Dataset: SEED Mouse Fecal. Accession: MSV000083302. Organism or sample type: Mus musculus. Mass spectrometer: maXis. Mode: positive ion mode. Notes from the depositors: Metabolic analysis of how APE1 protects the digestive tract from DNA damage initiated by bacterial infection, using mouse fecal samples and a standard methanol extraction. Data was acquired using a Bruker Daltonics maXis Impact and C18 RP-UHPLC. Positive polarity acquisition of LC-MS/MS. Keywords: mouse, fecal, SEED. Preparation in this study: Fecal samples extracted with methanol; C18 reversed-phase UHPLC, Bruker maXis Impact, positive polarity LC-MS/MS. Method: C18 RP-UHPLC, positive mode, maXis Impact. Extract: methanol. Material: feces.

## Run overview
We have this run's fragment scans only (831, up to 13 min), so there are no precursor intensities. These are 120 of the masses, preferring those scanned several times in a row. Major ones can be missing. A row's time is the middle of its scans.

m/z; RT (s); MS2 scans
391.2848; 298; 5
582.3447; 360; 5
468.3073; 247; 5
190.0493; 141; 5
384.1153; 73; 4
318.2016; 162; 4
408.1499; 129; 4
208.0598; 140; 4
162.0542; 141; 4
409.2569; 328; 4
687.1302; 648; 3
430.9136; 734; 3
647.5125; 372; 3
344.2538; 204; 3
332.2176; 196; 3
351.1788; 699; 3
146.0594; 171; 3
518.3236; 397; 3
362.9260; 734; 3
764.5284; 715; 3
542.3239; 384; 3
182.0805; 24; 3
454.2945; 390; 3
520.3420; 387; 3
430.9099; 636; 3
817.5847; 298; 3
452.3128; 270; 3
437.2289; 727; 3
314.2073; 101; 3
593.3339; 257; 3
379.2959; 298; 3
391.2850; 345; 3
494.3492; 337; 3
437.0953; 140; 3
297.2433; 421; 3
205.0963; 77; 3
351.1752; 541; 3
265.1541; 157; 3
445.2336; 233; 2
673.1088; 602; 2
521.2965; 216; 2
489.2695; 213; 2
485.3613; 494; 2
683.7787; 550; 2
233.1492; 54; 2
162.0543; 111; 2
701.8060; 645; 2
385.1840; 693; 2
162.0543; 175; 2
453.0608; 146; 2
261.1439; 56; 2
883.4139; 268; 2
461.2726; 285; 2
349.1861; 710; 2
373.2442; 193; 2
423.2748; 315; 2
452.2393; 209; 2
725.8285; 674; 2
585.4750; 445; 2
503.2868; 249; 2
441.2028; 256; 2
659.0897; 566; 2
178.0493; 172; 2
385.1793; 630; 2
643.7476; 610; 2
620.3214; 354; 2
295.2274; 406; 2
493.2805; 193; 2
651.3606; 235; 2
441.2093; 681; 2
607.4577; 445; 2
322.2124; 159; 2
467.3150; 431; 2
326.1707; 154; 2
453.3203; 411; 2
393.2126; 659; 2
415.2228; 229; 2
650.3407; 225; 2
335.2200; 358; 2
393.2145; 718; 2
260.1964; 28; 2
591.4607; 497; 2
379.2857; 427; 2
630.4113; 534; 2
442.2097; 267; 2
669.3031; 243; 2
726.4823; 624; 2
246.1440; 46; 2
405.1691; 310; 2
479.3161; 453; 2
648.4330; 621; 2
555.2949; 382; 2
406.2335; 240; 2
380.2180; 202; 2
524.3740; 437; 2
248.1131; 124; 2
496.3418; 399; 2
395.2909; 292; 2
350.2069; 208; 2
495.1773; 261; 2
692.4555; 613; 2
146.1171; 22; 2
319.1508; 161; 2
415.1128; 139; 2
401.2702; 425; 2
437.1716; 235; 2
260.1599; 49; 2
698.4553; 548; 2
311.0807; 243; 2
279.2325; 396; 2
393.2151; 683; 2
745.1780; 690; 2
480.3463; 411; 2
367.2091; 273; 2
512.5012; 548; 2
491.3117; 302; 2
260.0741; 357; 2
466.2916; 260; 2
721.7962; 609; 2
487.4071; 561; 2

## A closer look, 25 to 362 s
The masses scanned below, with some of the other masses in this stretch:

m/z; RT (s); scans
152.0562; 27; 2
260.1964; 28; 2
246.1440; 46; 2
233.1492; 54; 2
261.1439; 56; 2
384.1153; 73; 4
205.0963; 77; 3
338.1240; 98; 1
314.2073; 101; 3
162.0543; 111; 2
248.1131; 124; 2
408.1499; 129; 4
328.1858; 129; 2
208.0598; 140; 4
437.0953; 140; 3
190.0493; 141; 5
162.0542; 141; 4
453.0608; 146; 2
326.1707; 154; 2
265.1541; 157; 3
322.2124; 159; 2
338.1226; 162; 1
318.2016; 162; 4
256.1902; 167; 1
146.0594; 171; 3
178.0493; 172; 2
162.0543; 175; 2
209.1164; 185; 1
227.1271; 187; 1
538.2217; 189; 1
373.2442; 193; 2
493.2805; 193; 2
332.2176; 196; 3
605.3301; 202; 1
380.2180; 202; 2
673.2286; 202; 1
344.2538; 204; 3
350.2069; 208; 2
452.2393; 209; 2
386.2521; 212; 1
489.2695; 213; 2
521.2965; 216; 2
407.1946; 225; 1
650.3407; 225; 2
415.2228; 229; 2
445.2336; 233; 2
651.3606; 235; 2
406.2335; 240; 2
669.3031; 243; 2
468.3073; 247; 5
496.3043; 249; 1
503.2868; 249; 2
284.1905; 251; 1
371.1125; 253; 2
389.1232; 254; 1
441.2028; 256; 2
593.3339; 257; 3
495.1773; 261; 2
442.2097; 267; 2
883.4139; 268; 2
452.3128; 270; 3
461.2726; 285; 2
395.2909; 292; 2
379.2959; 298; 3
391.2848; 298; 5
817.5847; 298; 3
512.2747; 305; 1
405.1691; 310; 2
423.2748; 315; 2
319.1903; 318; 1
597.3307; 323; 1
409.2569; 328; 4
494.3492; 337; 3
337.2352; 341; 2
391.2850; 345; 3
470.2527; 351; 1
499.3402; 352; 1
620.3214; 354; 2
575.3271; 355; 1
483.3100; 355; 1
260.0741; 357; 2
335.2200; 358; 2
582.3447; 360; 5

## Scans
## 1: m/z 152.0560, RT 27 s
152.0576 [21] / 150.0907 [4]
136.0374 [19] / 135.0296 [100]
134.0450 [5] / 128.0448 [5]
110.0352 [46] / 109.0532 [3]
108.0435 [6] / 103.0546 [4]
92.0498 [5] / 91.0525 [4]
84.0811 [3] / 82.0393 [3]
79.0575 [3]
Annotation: [M+H]+, C5H5N5O, Nc1nc(=O)c2[nH]cnc2[nH]1, guanine [level 2].
Annotated peaks:
110.0352 = C4H4N3O+
134.0450 = C5H4N5+
135.0296 = C5H3N4O+
152.0576 = C5H6N5O+ (precursor)

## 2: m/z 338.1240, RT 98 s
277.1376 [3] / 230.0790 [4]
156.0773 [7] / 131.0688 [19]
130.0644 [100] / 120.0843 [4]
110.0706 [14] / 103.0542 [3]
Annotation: Ion C16H20NO7+, likely [M+H]+ of C16H19NO7; structure open.
Candidates for C16H19NO7 [M+H]+, with the chance of each:
1-DL-(Indole-3-acetyl)-myo-inositol, O=C(Cc1c[nH]c2ccccc12)OC1C(O)C(O)C(O)C(O)C1O 27%
Iaa-glucose, O=C(Cc1c[nH]c2ccccc12)OC1OC(CO)C(O)C(O)C1O 11%
none of these 62%
Annotated peaks:
130.0644 = C9H8N+

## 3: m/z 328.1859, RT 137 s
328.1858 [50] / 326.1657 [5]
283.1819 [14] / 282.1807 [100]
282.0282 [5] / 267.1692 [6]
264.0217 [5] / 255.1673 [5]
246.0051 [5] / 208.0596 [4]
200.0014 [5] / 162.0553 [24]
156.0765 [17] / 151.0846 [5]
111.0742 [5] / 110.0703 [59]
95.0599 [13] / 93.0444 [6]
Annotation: Best ion formula, uncertain: C15H26N3O5+.
Annotated peaks:
93.0444 = C5H5N2+
95.0599 = C5H7N2+
110.0703 = C5H8N3+
156.0765 = C6H10N3O2+
162.0553 = C9H8NO2+
267.1692 = C14H23N2O3+
282.1807 = C14H24N3O3+
328.1858 = C15H26N3O5+ (precursor)

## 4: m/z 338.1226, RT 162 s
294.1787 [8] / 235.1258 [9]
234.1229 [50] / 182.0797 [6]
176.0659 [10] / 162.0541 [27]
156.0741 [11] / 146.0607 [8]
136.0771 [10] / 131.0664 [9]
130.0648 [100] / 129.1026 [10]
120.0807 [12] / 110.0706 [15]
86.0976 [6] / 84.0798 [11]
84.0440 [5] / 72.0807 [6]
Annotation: Low-mass fragments fit 86.0976 C5H12N+, 84.0798 C5H10N+, 72.0807 C4H10N+.

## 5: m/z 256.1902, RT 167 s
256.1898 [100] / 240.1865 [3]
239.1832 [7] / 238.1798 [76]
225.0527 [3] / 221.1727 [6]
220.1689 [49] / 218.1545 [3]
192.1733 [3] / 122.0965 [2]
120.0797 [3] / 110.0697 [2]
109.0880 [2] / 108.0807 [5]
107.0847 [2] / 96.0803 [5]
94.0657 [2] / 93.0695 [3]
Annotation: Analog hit: delta-Undecalactone | CCCCCCC1CCCC(=O)O1 | [M+H]+ | delta +71.0371 | +C3H5NO. Formula C14H25NO3, [M+H]+. The scaffold is a hypothesis.
Annotated peaks:
93.0695 = C7H9+
107.0847 = C8H11+
220.1689 = C14H22NO+
238.1798 = C14H24NO2+
256.1898 = C14H26NO3+ (precursor)

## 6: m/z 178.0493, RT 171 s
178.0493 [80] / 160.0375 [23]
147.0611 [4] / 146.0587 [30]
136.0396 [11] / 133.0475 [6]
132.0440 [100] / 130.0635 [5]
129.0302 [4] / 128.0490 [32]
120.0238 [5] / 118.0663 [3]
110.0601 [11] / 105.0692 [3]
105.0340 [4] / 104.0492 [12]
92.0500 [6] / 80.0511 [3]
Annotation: Ion C9H8NO3+, likely [M+H]+ of C9H7NO3; structure open.
Candidates for C9H7NO3 [M+H]+, with the chance of each:
4,8-dihydroxy-1H-quinolin-2-one, O=c1cc(O)c2cccc(O)c2[nH]1 12%
4,6-dihydroxy-1H-quinolin-2-one, O=c1cc(O)c2cc(O)ccc2[nH]1 5%
none of these 83%
Annotated peaks:
92.0500 = C6H6N+
104.0492 = C7H6N+
105.0340 = C7H5O+
132.0440 = C8H6NO+
136.0396 = C7H6NO2+
178.0493 = C9H8NO3+ (precursor)

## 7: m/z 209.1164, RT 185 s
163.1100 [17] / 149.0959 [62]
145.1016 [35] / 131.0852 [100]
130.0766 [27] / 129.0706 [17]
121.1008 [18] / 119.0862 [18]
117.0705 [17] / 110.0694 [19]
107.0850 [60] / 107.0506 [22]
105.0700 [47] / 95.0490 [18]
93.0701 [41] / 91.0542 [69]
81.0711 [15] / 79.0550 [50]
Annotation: The ion is C12H17O3+.
Annotated peaks:
79.0550 = C6H7+
81.0711 = C6H9+
91.0542 = C7H7+
93.0701 = C7H9+
95.0490 = C6H7O+
105.0700 = C8H9+
107.0506 = C7H7O+
107.0850 = C8H11+
117.0705 = C9H9+
119.0862 = C9H11+
121.1008 = C9H13+
129.0706 = C10H9+
131.0852 = C10H11+
145.1016 = C11H13+
149.0959 = C10H13O+
163.1100 = C11H15O+

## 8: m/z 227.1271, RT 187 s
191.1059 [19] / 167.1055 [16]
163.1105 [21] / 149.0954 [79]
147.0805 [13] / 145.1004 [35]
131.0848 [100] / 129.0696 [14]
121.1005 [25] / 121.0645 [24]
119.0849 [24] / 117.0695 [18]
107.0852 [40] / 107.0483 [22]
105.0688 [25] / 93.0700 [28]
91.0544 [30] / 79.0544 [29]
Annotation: [M+H]+, C12H18O4, O=C(O)CC1CCC(=O)C1CC=CCCO, 12-hydroxyjasmonic acid [level 2].
Annotated peaks:
79.0544 = C6H7+
91.0544 = C7H7+
93.0700 = C7H9+
105.0688 = C8H9+
107.0483 = C7H7O+
107.0852 = C8H11+
117.0695 = C9H9+
119.0849 = C9H11+
121.0645 = C8H9O+
121.1005 = C9H13+
129.0696 = C10H9+
131.0848 = C10H11+
145.1004 = C11H13+
147.0805 = C10H11O+
149.0954 = C10H13O+
163.1105 = C11H15O+
167.1055 = C10H15O2+ (*C1CCC(=O)C1CC=CCCO)
191.1059 = C12H15O2+

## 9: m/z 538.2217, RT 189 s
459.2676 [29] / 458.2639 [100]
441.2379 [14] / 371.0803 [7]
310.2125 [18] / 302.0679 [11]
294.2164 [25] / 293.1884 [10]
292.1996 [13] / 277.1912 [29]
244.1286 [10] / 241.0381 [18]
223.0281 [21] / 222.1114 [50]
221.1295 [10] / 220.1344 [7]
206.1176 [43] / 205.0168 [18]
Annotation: Ion C25H36N3O8S+, likely [M+H]+ of C25H35N3O8S; structure open.
Annotated peaks:
205.0168 = C7H9O5S+
206.1176 = C12H16NO2+
222.1114 = C12H16NO3+
244.1286 = C10H18N3O4+
277.1912 = C16H25N2O2+
294.2164 = C16H28N3O2+
310.2125 = C16H28N3O3+
371.0803 = C16H19O8S+
441.2379 = C25H33N2O5+
458.2639 = C25H36N3O5+

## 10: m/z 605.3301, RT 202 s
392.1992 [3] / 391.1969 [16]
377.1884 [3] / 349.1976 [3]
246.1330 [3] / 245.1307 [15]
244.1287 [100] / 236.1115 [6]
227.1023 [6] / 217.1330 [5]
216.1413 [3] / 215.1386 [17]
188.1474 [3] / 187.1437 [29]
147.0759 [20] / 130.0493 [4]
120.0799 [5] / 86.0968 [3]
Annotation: Ion C29H45N6O8+, likely [M+H]+ of C29H44N6O8; structure open.
Annotated peaks:
120.0799 = C8H10N+
130.0493 = C5H8NO3+
147.0759 = C5H11N2O3+
187.1437 = C9H19N2O2+
215.1386 = C10H19N2O3+
217.1330 = C13H17N2O+
236.1115 = C9H18NO6+
244.1287 = C10H18N3O4+

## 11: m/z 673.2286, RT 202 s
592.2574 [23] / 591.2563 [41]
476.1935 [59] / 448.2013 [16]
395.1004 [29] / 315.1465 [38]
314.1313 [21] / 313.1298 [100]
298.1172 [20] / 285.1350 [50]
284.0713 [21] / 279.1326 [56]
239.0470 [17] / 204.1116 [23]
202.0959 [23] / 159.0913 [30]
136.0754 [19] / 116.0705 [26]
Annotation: Ion C30H37N6O10S+, likely [M+H]+ of C30H36N6O10S; structure open. Class: Polypeptides.
Annotated peaks:
116.0705 = C5H10NO2+
136.0754 = C8H10NO+
159.0913 = C10H11N2+
591.2563 = C30H35N6O7+

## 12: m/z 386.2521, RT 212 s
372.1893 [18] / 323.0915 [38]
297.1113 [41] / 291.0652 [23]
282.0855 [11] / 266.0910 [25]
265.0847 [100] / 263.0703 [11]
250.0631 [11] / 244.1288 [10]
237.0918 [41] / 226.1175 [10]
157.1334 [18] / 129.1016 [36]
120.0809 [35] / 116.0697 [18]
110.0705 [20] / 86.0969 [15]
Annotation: Low-mass fragments fit 120.0809 C8H10N+, 116.0697 C5H10NO2+, 86.0969 C5H12N+. Often a marker: 120.0809 (phenylalanine immonium), 86.0969 (leucine or isoleucine immonium); isomers are possible.

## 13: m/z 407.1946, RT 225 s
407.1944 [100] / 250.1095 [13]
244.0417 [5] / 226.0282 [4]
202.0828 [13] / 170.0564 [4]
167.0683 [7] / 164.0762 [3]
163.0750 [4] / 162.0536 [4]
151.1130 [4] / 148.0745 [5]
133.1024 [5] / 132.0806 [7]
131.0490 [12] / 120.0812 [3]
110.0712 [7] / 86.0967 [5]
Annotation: Ion C22H28N2NaO4+, likely [M+Na]+ of C22H28N2O4; structure open. This ion alone may not settle the call.
Annotated peaks:
86.0967 = C5H12N+
120.0812 = C8H10N+
131.0490 = C9H7O+
132.0806 = C9H10N+
133.1024 = C10H13+
151.1130 = C10H15O+
163.0750 = C10H11O2+
167.0683 = C7H12NaO3+
170.0564 = C9H9NNaO+
202.0828 = C10H13NNaO2+
407.1944 = C22H28N2NaO4+ (precursor)

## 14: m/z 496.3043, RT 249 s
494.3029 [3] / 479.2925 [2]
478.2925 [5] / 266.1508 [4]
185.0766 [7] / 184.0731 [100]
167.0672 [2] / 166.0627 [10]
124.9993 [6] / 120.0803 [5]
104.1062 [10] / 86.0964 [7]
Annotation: Lipid PC 15:0 (C23H46NO8P, [M+H]+); chains and positions are not fixed.
Annotated peaks:
86.0964 = C5H12N+
104.1062 = C5H14NO+
120.0803 = C8H10N+
124.9993 = C2H6O4P+
166.0627 = C5H13NO3P+
184.0731 = C5H15NO4P+
266.1508 = C11H25NO4P+
478.2925 = C23H45NO7P+

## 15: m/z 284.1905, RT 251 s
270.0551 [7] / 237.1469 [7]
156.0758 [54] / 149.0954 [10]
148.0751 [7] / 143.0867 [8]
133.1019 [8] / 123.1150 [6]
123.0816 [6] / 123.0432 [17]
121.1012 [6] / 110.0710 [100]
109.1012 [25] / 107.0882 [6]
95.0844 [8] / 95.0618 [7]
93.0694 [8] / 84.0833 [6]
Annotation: Low-mass fragments fit 133.1019 C10H13+, 121.1012 C9H13+, 109.1012 C8H13+, 95.0618 C5H7N2+.

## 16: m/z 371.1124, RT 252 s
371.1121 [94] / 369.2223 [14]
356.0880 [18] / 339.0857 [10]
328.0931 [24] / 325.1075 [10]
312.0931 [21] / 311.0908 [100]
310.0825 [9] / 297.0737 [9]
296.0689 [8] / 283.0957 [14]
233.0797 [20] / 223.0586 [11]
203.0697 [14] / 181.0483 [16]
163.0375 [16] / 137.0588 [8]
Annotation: The ion is C20H19O7+.
Annotated peaks:
137.0588 = C8H9O2+
163.0375 = C9H7O3+
181.0483 = C9H9O4+
203.0697 = C12H11O3+
223.0586 = C11H11O5+
233.0797 = C13H13O4+
283.0957 = C17H15O4+
297.0737 = C17H13O5+
311.0908 = C18H15O5+
325.1075 = C19H17O5+
339.0857 = C19H15O6+
371.1121 = C20H19O7+ (precursor)

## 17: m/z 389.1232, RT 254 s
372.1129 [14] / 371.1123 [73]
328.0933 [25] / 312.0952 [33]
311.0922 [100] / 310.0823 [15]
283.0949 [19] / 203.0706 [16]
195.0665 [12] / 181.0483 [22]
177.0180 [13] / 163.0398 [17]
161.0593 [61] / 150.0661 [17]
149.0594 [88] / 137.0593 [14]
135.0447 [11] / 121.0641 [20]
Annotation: Ion C20H21O8+, likely [M+H]+ of C20H20O8; structure open.
Annotated peaks:
121.0641 = C8H9O+
135.0447 = C8H7O2+
137.0593 = C8H9O2+
149.0594 = C9H9O2+
161.0593 = C10H9O2+
163.0398 = C9H7O3+
177.0180 = C9H5O4+
181.0483 = C9H9O4+
195.0665 = C10H11O4+
203.0706 = C12H11O3+
283.0949 = C17H15O4+
311.0922 = C18H15O5+
371.1123 = C20H19O7+

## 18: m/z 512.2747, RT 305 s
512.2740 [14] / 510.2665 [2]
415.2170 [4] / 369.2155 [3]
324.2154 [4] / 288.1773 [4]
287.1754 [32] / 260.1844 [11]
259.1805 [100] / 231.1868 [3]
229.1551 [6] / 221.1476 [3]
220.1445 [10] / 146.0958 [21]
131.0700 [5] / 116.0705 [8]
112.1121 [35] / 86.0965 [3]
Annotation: Low-mass fragments fit 116.0705 C5H10NO2+, 112.1121 C7H14N+.

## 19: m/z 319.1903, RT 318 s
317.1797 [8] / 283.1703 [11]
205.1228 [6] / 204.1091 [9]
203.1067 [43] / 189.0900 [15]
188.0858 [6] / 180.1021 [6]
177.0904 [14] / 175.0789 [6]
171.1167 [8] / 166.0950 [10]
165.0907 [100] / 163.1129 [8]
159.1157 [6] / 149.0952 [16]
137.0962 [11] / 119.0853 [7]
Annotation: Ion C19H27O4+, likely [M+H]+ of C19H26O4; structure open.
Annotated peaks:
119.0853 = C9H11+
137.0962 = C9H13O+
149.0952 = C10H13O+
159.1157 = C12H15+
163.1129 = C11H15O+
165.0907 = C10H13O2+
171.1167 = C13H15+
177.0904 = C11H13O2+
189.0900 = C12H13O2+
203.1067 = C13H15O2+
205.1228 = C13H17O2+
283.1703 = C19H23O2+

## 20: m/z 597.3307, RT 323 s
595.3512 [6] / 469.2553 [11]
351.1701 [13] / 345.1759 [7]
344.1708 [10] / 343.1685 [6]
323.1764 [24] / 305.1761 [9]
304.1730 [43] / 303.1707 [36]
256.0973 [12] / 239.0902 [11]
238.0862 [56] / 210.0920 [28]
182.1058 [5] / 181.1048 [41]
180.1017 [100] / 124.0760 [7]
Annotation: Best ion formula, uncertain: C32H45N4O7+. This ion alone may not settle the call.
Annotated peaks:
124.0760 = C7H10NO+
180.1017 = C10H14NO2+
210.0920 = C14H12NO+
238.0862 = C15H12NO2+
256.0973 = C15H14NO3+
303.1707 = C17H23N2O3+
304.1730 = C14H26NO6+
344.1708 = C16H26NO7+
345.1759 = C14H25N4O6+
351.1701 = C21H23N2O3+

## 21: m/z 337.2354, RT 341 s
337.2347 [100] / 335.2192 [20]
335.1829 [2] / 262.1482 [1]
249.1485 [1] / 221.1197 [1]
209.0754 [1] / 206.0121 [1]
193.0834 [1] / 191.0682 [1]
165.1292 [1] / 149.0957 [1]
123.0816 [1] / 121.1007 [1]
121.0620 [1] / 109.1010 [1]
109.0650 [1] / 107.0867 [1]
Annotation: Best ion formula, uncertain: C20H33O4+. This scan alone may not settle the call.

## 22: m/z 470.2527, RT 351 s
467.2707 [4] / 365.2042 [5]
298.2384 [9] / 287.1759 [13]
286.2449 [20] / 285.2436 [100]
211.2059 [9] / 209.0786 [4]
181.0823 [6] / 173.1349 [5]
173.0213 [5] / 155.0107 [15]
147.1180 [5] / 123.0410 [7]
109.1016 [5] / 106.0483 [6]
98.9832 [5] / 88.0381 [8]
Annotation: The ion is C20H41NO9P+.
Annotated peaks:
88.0381 = C3H6NO2+
98.9832 = H4O4P+
106.0483 = C3H8NO3+
109.1016 = C8H13+
147.1180 = C11H15+
155.0107 = C3H8O5P+
173.0213 = C3H10O6P+
209.0786 = C11H13O4+
211.2059 = C14H27O+
285.2436 = C17H33O3+
287.1759 = C15H28O3P+
298.2384 = C17H32NO3+

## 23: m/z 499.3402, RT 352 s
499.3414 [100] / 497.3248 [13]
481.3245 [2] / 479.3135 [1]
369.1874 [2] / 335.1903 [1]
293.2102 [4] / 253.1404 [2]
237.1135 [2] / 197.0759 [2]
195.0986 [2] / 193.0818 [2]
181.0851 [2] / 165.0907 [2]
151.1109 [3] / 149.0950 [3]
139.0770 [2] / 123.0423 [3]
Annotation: Best ion formula, uncertain: C24H52O8P+. The call may need more than this one scan.

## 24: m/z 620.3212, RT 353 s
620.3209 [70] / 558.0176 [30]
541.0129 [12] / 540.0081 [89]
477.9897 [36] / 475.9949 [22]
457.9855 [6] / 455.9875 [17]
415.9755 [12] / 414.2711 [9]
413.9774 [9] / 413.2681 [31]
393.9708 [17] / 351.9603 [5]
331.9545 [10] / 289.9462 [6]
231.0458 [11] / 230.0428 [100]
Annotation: Best ion formula, uncertain: C34H47NNaO8+. This ion alone may not settle the call. Much of the strong signal is not assigned to this ion.

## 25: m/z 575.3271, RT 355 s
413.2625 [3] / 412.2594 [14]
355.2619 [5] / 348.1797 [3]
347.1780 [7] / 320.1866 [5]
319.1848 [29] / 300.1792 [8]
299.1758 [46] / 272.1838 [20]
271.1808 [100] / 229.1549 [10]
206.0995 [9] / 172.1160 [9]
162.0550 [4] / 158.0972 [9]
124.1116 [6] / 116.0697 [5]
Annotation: Low-mass fragments fit 158.0972 C11H12N+, 116.0697 C5H10NO2+.

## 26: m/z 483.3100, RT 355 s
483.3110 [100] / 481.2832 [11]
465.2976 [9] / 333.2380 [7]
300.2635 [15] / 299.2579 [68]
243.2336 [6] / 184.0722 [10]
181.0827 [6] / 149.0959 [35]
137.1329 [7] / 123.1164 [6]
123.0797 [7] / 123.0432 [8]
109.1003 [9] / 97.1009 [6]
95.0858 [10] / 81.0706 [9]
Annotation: Formula candidates: C25H43N2O7+, score 0.08. Neutral losses: H2O to 465.2976. Low-mass fragments fit 137.1329 C10H17+, 97.1009 C7H13+, 95.0858 C7H11+, 81.0706 C6H9+.

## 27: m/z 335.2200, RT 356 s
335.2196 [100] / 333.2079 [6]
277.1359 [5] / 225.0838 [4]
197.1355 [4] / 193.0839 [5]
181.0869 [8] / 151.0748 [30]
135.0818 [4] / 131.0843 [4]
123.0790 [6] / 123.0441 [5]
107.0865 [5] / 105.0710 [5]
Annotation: Best ion formula, uncertain: C20H31O4+. This scan alone may not settle the call.
Annotated peaks:
105.0710 = C8H9+
107.0865 = C8H11+
123.0441 = C7H7O2+
123.0790 = C8H11O+
131.0843 = C10H11+
135.0818 = C9H11O+
151.0748 = C9H11O2+
181.0869 = C10H13O3+
193.0839 = C11H13O3+
335.2196 = C20H31O4+ (precursor)

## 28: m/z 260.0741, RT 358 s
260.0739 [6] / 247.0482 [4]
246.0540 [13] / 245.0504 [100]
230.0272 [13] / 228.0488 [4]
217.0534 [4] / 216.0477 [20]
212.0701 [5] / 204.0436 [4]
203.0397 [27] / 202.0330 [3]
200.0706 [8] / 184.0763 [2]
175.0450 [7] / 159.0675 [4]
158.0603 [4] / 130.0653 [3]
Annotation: Ion C14H14NO2S+, likely [M+H]+ of C14H13NO2S; structure open.
Annotated peaks:
200.0706 = C12H10NO2+
212.0701 = C13H10NO2+
216.0477 = C12H10NOS+
230.0272 = C12H8NO2S+
260.0739 = C14H14NO2S+ (precursor)

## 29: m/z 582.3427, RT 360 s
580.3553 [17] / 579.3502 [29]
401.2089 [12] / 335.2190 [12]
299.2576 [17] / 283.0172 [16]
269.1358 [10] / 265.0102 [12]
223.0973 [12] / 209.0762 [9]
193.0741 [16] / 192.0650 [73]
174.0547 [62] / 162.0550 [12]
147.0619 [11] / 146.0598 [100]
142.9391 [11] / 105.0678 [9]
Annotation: No confident match or formula.

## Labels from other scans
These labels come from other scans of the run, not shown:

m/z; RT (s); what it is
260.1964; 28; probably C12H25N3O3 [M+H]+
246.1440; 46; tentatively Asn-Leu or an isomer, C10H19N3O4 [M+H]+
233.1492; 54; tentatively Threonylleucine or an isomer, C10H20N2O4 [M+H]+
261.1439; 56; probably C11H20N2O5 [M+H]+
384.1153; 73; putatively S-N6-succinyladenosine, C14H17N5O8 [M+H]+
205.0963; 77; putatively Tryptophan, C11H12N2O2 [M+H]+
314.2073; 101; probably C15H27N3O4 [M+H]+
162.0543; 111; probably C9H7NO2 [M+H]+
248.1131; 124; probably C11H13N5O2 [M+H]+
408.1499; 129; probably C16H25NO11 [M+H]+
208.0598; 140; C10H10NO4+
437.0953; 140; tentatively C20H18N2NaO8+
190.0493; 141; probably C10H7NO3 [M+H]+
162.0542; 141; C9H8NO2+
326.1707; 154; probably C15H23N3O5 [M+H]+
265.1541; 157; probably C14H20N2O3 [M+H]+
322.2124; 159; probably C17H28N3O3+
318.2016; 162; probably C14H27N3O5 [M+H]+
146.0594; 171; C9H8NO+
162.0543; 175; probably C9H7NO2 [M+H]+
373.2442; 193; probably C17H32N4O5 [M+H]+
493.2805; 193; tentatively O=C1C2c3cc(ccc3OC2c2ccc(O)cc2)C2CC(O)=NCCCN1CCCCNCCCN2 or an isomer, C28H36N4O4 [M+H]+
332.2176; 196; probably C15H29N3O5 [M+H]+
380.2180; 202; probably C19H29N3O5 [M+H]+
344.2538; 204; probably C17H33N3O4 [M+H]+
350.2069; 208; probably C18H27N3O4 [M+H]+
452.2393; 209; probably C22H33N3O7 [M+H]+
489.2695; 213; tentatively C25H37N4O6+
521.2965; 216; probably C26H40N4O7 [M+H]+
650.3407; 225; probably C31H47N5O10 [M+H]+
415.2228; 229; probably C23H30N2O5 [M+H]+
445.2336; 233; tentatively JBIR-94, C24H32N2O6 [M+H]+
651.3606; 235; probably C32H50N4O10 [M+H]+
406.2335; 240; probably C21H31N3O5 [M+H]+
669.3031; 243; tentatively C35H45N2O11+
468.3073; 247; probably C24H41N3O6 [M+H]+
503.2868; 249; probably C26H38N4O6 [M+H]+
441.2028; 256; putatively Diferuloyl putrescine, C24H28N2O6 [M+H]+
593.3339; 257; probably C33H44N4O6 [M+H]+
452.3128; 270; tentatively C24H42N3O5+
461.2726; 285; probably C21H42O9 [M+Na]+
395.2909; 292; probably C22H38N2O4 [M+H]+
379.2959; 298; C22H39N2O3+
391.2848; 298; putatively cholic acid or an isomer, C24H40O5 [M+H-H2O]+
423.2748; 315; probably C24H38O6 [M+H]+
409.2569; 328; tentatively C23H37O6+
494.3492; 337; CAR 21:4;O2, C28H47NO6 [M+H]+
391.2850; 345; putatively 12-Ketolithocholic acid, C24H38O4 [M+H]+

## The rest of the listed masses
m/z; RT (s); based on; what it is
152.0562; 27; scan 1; putatively guanine, C5H5N5O [M+H]+
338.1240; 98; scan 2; probably C16H19NO7 [M+H]+
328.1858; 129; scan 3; tentatively C15H26N3O5+
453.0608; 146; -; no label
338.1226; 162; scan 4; no label
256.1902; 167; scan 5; probably C14H25NO3 [M+H]+
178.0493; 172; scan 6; probably C9H7NO3 [M+H]+
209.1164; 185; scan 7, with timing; probably [M+H-H2O]+ of the molecule that gives 227.1271 (putatively 12-hydroxyjasmonic acid)
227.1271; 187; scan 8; putatively 12-hydroxyjasmonic acid, C12H18O4 [M+H]+
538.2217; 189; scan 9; probably C25H35N3O8S [M+H]+
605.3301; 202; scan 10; probably C29H44N6O8 [M+H]+
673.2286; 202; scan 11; probably C30H36N6O10S [M+H]+
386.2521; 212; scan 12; no label
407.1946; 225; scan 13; probably C22H28N2O4 [M+Na]+
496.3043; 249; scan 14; PC 15:0, C23H46NO8P [M+H]+
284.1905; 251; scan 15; no label
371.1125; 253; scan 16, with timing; probably [M+H-H2O]+ of the molecule that gives 389.1232 (C20H20O8)
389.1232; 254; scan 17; probably C20H20O8 [M+H]+
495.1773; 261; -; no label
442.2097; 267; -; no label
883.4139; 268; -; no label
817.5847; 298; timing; probably [2M+H]+ of the molecule that gives 391.2848 (putatively cholic acid or an isomer)
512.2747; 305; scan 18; no label
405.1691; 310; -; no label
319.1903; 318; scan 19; probably C19H26O4 [M+H]+
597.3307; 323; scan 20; tentatively C32H45N4O7+
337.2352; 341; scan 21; tentatively C20H33O4+
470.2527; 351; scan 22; C20H41NO9P+
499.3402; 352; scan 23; tentatively C24H52O8P+
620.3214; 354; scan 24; tentatively C34H47NNaO8+ (the spectrum may be mixed)
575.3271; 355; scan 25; no label
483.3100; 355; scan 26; no label
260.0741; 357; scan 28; probably C14H13NO2S [M+H]+
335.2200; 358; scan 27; tentatively C20H31O4+
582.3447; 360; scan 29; no label

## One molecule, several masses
- At 187 s, 2 masses probably come from one molecule, putatively 12-hydroxyjasmonic acid (C12H18O4): 227.1271 [M+H]+ and 209.1164 [M+H-H2O]+.
- At 254 s, 2 masses probably come from one molecule, C20H20O8: 389.1232 [M+H]+ and 371.1125 [M+H-H2O]+.
- At 298 s, 2 masses probably come from one molecule, putatively cholic acid or an isomer (C24H40O5): 391.2848 [M+H-H2O]+ and 817.5847 [2M+H]+.